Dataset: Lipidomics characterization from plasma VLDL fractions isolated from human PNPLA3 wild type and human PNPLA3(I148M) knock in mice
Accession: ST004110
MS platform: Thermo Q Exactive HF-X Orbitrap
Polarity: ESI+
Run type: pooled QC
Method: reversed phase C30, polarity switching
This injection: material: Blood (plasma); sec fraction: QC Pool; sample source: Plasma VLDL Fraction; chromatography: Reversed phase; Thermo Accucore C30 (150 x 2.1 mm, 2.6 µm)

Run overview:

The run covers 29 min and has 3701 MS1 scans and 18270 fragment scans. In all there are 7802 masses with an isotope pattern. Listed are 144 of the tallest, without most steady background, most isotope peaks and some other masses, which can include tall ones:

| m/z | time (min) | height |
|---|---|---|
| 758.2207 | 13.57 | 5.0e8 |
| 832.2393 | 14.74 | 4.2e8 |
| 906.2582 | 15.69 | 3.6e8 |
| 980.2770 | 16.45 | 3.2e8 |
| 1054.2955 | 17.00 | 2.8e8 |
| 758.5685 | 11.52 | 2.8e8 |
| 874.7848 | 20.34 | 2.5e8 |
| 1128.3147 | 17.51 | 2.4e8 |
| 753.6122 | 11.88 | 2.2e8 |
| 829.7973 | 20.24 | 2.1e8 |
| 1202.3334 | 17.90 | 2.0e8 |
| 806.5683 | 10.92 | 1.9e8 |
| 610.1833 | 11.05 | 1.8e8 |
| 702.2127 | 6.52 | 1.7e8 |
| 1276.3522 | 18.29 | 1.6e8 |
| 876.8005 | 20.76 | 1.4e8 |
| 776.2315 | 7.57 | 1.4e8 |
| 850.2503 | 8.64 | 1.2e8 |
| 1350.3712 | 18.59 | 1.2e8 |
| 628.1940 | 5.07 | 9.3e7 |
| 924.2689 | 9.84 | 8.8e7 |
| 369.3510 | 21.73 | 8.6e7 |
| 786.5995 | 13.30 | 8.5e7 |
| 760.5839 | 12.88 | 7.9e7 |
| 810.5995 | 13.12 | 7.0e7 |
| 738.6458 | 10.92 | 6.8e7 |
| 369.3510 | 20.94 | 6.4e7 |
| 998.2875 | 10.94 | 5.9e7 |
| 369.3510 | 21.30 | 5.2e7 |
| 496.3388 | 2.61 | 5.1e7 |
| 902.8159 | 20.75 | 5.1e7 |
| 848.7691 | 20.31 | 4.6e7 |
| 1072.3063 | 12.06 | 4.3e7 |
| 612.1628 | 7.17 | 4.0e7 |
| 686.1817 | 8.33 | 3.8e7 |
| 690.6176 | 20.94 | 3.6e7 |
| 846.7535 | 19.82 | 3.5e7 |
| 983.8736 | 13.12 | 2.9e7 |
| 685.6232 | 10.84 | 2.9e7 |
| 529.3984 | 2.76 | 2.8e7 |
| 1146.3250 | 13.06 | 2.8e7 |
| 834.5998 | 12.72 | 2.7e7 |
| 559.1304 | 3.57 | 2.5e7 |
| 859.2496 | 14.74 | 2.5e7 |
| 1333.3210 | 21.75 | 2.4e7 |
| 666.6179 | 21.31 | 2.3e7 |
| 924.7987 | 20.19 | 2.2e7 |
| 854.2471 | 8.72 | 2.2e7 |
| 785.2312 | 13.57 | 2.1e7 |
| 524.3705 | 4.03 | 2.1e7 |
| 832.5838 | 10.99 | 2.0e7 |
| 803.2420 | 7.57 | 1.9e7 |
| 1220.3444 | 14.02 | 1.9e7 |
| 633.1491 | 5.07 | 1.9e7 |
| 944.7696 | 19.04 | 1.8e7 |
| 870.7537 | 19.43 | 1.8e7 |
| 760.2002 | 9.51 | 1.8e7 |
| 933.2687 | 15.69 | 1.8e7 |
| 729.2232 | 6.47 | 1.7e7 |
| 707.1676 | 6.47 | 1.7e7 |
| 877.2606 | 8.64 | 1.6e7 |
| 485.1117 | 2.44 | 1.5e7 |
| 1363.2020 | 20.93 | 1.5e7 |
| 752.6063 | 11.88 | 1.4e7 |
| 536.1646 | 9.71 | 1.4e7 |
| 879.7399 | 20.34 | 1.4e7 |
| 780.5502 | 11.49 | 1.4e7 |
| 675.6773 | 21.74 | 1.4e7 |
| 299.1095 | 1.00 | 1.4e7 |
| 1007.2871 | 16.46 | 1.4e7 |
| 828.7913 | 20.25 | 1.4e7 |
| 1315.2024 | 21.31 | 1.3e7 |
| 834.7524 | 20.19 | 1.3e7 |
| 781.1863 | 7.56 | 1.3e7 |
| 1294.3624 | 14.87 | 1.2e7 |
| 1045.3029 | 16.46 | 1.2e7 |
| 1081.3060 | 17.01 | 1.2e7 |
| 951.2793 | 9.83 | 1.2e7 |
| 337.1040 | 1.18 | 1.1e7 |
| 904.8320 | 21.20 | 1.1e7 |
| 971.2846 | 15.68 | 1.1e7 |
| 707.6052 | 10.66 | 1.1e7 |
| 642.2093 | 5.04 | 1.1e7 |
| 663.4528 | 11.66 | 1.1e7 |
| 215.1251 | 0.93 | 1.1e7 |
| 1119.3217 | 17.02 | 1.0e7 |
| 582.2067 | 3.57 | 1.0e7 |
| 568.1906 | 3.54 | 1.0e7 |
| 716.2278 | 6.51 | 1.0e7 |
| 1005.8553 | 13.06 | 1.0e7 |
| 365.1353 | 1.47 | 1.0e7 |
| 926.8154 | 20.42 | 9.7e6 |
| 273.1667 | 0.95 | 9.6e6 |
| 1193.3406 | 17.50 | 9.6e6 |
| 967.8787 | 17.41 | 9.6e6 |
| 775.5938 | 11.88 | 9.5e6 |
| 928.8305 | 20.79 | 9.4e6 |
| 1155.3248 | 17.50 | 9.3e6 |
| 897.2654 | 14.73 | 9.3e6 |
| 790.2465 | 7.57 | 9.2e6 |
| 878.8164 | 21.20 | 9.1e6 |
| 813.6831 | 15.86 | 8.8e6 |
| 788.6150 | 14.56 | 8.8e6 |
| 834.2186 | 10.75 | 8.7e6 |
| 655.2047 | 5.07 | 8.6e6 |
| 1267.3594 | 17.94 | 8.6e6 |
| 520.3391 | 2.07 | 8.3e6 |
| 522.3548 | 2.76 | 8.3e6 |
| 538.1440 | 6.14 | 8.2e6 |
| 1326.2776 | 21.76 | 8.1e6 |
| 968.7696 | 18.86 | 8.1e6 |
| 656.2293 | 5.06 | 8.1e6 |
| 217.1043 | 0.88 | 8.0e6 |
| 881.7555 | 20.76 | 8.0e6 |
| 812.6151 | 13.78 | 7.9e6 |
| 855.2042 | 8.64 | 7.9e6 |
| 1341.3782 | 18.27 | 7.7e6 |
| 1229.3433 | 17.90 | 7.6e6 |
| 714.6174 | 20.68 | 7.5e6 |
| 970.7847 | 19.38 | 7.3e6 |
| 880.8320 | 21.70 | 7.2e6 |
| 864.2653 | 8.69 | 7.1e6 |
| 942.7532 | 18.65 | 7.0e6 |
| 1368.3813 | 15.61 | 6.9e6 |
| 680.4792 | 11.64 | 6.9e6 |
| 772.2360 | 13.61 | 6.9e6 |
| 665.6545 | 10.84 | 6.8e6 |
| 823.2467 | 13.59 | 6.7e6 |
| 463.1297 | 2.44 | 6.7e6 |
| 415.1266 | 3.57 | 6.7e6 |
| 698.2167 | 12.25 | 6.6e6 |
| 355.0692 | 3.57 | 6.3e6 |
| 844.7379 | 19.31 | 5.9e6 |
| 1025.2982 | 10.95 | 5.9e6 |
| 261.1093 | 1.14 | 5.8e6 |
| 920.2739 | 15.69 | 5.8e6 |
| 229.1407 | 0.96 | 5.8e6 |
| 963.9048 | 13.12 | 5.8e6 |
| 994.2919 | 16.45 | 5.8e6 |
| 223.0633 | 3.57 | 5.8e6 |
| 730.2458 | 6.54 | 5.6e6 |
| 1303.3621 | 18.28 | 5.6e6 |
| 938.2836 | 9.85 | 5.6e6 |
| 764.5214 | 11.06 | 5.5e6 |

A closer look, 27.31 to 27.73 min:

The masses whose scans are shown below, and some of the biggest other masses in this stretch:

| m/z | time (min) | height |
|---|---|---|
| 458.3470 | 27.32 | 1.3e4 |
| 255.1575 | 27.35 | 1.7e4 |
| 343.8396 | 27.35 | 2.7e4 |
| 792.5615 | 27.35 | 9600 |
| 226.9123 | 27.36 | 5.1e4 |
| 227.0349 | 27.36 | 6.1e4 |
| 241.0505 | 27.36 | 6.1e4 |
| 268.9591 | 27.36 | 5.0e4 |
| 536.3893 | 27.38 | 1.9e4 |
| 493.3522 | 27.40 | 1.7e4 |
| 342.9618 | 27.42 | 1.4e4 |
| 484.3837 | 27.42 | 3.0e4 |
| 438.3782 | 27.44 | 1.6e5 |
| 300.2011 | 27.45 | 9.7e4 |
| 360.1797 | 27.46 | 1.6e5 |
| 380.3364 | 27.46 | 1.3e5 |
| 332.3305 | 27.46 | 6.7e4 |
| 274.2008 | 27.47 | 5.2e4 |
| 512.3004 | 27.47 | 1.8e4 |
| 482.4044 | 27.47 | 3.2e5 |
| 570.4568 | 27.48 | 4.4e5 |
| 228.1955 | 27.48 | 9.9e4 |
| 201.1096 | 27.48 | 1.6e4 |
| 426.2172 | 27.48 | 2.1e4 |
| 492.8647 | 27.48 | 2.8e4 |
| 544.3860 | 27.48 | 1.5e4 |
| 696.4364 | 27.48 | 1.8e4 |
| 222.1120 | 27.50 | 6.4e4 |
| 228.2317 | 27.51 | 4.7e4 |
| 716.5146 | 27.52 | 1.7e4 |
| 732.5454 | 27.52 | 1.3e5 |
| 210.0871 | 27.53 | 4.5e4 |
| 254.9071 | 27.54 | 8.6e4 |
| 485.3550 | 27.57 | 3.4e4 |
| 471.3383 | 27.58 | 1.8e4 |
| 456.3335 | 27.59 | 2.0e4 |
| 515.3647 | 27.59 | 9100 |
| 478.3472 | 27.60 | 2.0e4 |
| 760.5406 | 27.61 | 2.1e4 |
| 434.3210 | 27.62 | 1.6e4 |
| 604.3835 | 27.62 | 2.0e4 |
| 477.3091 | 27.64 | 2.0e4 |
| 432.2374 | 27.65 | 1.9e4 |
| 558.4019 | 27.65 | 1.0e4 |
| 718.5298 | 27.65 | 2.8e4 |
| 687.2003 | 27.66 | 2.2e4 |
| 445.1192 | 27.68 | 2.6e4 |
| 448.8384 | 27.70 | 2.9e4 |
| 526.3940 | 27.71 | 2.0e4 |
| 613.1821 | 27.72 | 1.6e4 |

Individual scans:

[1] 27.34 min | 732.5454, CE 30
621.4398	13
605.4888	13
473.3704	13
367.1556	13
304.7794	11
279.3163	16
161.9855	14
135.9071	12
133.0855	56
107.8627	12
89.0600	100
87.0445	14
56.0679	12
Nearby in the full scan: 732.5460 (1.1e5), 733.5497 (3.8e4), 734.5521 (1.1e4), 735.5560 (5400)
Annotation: [M+NH4]+ of C36H74O13; a weak lead is CCCCCCCCCCCCOCCOCCOCCOCCOCCOCCOCCOCCOCCOCCOCCOCCO or something close to it. (p = 0.51).
Peak assignments: 87.0445: C4H7O2+; 89.0600: C4H9O2+; 133.0855: C6H13O3+
Possible structures for C36H74O13 [M+NH4]+ (probability): CCCCCCCCCCCCOCCOCCOCCOCCOCCOCCOCCOCCOCCOCCOCCOCCO (38%); CCCCCCCOCCOCCOCCOCCOCCOCCOCCOCCOCCOCCOCCOCCOCCCCC (5%); CCCCCCOCCOCCOCCOCCOCCOCCOCCOCCOCCOCCOCCOCCOCCCCCC (4%); CCCCCCCCOCCOCCOCCOCCOCCOCCOCCOCCOCCOCCOCCOCCOCCCC (4%); none of these (49%)

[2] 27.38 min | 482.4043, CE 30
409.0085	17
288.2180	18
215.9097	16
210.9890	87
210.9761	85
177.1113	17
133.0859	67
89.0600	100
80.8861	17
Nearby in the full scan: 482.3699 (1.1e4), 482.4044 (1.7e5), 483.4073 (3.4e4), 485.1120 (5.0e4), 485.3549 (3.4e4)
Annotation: Ion formula C25H56NO7+; adduct and structure open. A better scan would help confirm this.

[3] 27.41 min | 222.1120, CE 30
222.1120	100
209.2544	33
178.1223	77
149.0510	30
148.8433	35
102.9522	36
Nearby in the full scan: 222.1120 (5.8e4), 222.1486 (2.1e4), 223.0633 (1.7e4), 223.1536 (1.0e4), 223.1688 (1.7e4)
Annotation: Ion formula probably C12H16NO3+.

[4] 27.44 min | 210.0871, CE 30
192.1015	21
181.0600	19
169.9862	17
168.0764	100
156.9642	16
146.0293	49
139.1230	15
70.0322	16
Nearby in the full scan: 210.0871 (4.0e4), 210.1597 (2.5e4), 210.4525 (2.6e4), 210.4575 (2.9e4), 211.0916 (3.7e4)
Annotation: Losses from the precursor: C2H2O to 168.0764. The spectrum may be mixed.

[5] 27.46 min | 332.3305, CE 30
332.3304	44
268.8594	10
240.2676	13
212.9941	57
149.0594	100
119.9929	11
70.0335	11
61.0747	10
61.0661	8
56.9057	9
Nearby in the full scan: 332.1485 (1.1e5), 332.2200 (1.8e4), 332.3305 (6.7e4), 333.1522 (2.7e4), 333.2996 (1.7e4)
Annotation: Ion formula probably C23H42N+. Much of the strong signal is not assigned to this ion. The spectrum may be mixed.

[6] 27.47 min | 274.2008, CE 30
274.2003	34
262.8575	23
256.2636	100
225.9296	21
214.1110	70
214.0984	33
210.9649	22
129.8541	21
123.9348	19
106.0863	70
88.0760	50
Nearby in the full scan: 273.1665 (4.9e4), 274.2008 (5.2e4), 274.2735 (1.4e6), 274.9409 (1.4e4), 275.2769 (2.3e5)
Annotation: Ion formula probably C14H28NO4+. This spectrum alone may not be enough to confirm it. The spectrum may be mixed.

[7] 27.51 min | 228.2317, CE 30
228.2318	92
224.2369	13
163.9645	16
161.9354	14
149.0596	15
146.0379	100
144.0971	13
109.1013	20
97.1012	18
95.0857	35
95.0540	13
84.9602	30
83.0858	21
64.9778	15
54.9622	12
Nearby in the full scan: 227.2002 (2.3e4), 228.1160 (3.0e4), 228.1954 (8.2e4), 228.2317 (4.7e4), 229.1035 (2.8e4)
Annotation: Ion formula probably C14H30NO+. Much of the strong signal is not assigned to this ion. The spectrum may be mixed.

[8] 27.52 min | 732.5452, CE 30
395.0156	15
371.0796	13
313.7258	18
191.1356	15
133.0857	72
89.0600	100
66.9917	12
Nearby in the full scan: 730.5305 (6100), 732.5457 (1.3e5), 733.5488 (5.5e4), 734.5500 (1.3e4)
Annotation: Ion C36H78NO13+, likely [M+NH4]+ of C36H74O13; structure open. (p = 0.75).
Peak assignments: 89.0600: C4H9O2+; 133.0857: C6H13O3+
Possible structures for C36H74O13 [M+NH4]+ (probability): CCCCCCCCCCCCOCCOCCOCCOCCOCCOCCOCCOCCOCCOCCOCCOCCO (39%); CCCCCCCOCCOCCOCCOCCOCCOCCOCCOCCOCCOCCOCCOCCOCCCCC (4%); CCCCCCOCCOCCOCCOCCOCCOCCOCCOCCOCCOCCOCCOCCOCCCCCC (3%); none of these (54%)

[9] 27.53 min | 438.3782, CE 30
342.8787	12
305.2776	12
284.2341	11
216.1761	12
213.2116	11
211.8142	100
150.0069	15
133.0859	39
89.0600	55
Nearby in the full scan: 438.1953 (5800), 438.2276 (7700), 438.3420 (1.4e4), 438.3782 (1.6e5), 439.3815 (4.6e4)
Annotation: Low-mass fragments fit 133.0859 C6H13O3+, 89.0600 C4H9O2+. Commonly read as 133.0859 (polyethylene glycol unit), 89.0600 (polyethylene glycol unit), though other structures fit.

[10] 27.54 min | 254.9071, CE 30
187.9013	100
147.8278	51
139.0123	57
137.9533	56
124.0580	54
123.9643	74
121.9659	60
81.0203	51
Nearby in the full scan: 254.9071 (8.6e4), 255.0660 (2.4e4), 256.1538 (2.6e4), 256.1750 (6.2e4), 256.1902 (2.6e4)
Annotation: Reads as inorganic or metal-containing ion. (p = 0.65)

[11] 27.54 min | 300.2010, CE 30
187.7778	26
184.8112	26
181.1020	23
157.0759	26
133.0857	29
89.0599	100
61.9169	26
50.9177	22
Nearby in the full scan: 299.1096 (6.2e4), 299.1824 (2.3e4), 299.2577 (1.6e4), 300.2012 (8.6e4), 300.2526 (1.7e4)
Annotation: Low-mass fragments fit 89.0599 C4H9O2+. Commonly read as 89.0599 (polyethylene glycol unit), though other structures fit.

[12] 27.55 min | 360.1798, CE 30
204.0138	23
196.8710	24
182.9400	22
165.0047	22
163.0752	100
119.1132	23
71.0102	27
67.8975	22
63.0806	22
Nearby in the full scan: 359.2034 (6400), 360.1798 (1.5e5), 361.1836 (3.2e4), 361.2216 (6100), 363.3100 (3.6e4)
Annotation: Ion formula probably C20H26NO5+. A better scan would help confirm this.

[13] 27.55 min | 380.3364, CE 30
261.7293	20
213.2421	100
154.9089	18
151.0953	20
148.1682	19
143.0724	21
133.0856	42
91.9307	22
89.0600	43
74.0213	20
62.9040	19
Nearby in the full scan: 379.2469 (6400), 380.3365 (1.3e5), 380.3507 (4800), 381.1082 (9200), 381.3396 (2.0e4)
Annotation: Ion formula probably C20H46NO5+.

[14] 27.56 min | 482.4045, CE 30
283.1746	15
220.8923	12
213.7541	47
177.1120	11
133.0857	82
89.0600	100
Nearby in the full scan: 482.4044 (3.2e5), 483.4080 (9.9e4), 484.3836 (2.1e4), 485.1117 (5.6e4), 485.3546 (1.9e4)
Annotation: Ion C25H56NO7+, likely [M+NH4]+ of C25H52O7; structure open. (p = 0.90). Class: Organooxygen compounds.
Peak assignments: 283.1746: C12H27O7+
Possible structures for C25H52O7 [M+NH4]+ (probability): CCCCCCCCCCCCCOCCOCCOCCOCCOCCOCCO (28%); CCCCCCCCCCCC(C)OCCOCCOCCOCCOCCOCCO (in silico) (6%); none of these (66%)

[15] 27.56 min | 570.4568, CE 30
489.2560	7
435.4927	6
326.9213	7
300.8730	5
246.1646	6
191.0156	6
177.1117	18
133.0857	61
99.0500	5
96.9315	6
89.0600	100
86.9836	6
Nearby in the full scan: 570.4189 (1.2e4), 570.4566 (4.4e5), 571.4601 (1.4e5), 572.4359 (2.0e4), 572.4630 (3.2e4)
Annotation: Ion formula probably C29H64NO9+. This spectrum alone may not be enough to confirm it. (p = 0.76).
Peak assignments: 89.0600: C4H9O2+; 133.0857: C6H13O3+; 177.1117: C8H17O4+

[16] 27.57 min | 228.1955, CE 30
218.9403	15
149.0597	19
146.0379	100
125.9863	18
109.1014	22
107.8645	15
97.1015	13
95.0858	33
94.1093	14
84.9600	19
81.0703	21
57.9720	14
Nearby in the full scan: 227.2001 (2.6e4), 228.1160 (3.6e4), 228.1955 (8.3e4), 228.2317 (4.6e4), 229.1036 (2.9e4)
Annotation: Ion formula probably C13H26NO2+. Much of the strong signal is not assigned to this ion. The spectrum may be mixed.

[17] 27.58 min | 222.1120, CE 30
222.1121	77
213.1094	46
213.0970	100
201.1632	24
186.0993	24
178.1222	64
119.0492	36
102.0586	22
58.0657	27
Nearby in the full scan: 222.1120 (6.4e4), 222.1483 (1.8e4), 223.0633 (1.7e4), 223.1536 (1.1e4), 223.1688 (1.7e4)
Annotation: Ion formula probably C12H16NO3+. A better scan would help confirm this.

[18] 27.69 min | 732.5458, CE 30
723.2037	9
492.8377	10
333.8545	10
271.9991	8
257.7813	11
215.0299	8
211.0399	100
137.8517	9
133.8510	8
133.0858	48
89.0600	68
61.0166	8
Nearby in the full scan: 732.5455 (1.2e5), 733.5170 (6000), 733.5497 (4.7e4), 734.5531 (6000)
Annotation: Ion C36H78NO13+, likely [M+NH4]+ of C36H74O13; structure open. (p = 0.74).
Peak assignments: 89.0600: C4H9O2+; 133.0858: C6H13O3+; 211.0399: C13H7O3+
Possible structures for C36H74O13 [M+NH4]+ (probability): CCCCCCCCCCCCOCCOCCOCCOCCOCCOCCOCCOCCOCCOCCOCCOCCO (38%); CCCCCCCOCCOCCOCCOCCOCCOCCOCCOCCOCCOCCOCCOCCOCCCCC (4%); CCCCCCCCOCCOCCOCCOCCOCCOCCOCCOCCOCCOCCOCCOCCOCCCC (3%); CCCCCCOCCOCCOCCOCCOCCOCCOCCOCCOCCOCCOCCOCCOCCCCCC (3%); none of these (52%)

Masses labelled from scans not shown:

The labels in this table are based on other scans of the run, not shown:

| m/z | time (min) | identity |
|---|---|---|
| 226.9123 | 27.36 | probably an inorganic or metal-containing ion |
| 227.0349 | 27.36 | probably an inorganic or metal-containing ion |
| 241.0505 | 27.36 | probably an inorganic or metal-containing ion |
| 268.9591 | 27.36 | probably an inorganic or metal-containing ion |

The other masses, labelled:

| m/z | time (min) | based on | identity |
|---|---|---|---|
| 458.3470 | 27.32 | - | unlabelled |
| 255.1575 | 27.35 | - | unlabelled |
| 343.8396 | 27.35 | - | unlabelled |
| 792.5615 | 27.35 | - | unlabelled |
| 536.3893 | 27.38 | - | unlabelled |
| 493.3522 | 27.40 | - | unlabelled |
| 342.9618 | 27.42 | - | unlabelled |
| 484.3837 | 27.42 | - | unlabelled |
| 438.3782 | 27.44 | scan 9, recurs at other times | unlabelled (perhaps background, or a peak's tail) |
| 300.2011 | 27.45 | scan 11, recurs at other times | unlabelled (perhaps background, or a peak's tail) |
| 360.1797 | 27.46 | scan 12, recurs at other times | tentatively C20H26NO5+ (perhaps background, or a peak's tail) |
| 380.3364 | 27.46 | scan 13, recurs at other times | tentatively C20H46NO5+ (perhaps background, or a peak's tail) |
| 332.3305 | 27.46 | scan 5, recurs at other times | tentatively C23H42N+ (the spectrum may be mixed) (perhaps background, or a peak's tail) |
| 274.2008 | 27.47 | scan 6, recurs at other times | tentatively C14H28NO4+ (the spectrum may be mixed) (perhaps background, or a peak's tail) |
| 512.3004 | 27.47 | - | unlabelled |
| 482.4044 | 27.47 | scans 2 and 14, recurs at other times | probably C25H52O7 [M+NH4]+ (perhaps background, or a peak's tail) |
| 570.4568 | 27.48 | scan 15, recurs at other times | tentatively C29H64NO9+ (perhaps background, or a peak's tail) |
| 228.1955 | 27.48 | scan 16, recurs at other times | tentatively C13H26NO2+ (the spectrum may be mixed) (perhaps background, or a peak's tail) |
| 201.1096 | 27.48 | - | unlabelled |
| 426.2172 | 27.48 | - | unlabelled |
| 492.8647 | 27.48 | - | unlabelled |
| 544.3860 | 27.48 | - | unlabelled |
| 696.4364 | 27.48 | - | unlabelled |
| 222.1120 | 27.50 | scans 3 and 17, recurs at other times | tentatively C12H16NO3+ (perhaps background, or a peak's tail) |
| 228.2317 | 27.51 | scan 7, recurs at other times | tentatively C14H30NO+ (the spectrum may be mixed) (perhaps background, or a peak's tail) |
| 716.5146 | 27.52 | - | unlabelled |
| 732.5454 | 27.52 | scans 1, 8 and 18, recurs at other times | tentatively CCCCCCCCCCCCOCCOCCOCCOCCOCCOCCOCCOCCOCCOCCOCCOCCO or an isomer, C36H74O13 [M+NH4]+, usually a lab contaminant (perhaps background, or a peak's tail) |
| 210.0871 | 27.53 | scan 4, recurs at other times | unlabelled (perhaps background, or a peak's tail) |
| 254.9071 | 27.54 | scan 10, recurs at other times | probably an inorganic or metal-containing ion (perhaps background, or a peak's tail) |
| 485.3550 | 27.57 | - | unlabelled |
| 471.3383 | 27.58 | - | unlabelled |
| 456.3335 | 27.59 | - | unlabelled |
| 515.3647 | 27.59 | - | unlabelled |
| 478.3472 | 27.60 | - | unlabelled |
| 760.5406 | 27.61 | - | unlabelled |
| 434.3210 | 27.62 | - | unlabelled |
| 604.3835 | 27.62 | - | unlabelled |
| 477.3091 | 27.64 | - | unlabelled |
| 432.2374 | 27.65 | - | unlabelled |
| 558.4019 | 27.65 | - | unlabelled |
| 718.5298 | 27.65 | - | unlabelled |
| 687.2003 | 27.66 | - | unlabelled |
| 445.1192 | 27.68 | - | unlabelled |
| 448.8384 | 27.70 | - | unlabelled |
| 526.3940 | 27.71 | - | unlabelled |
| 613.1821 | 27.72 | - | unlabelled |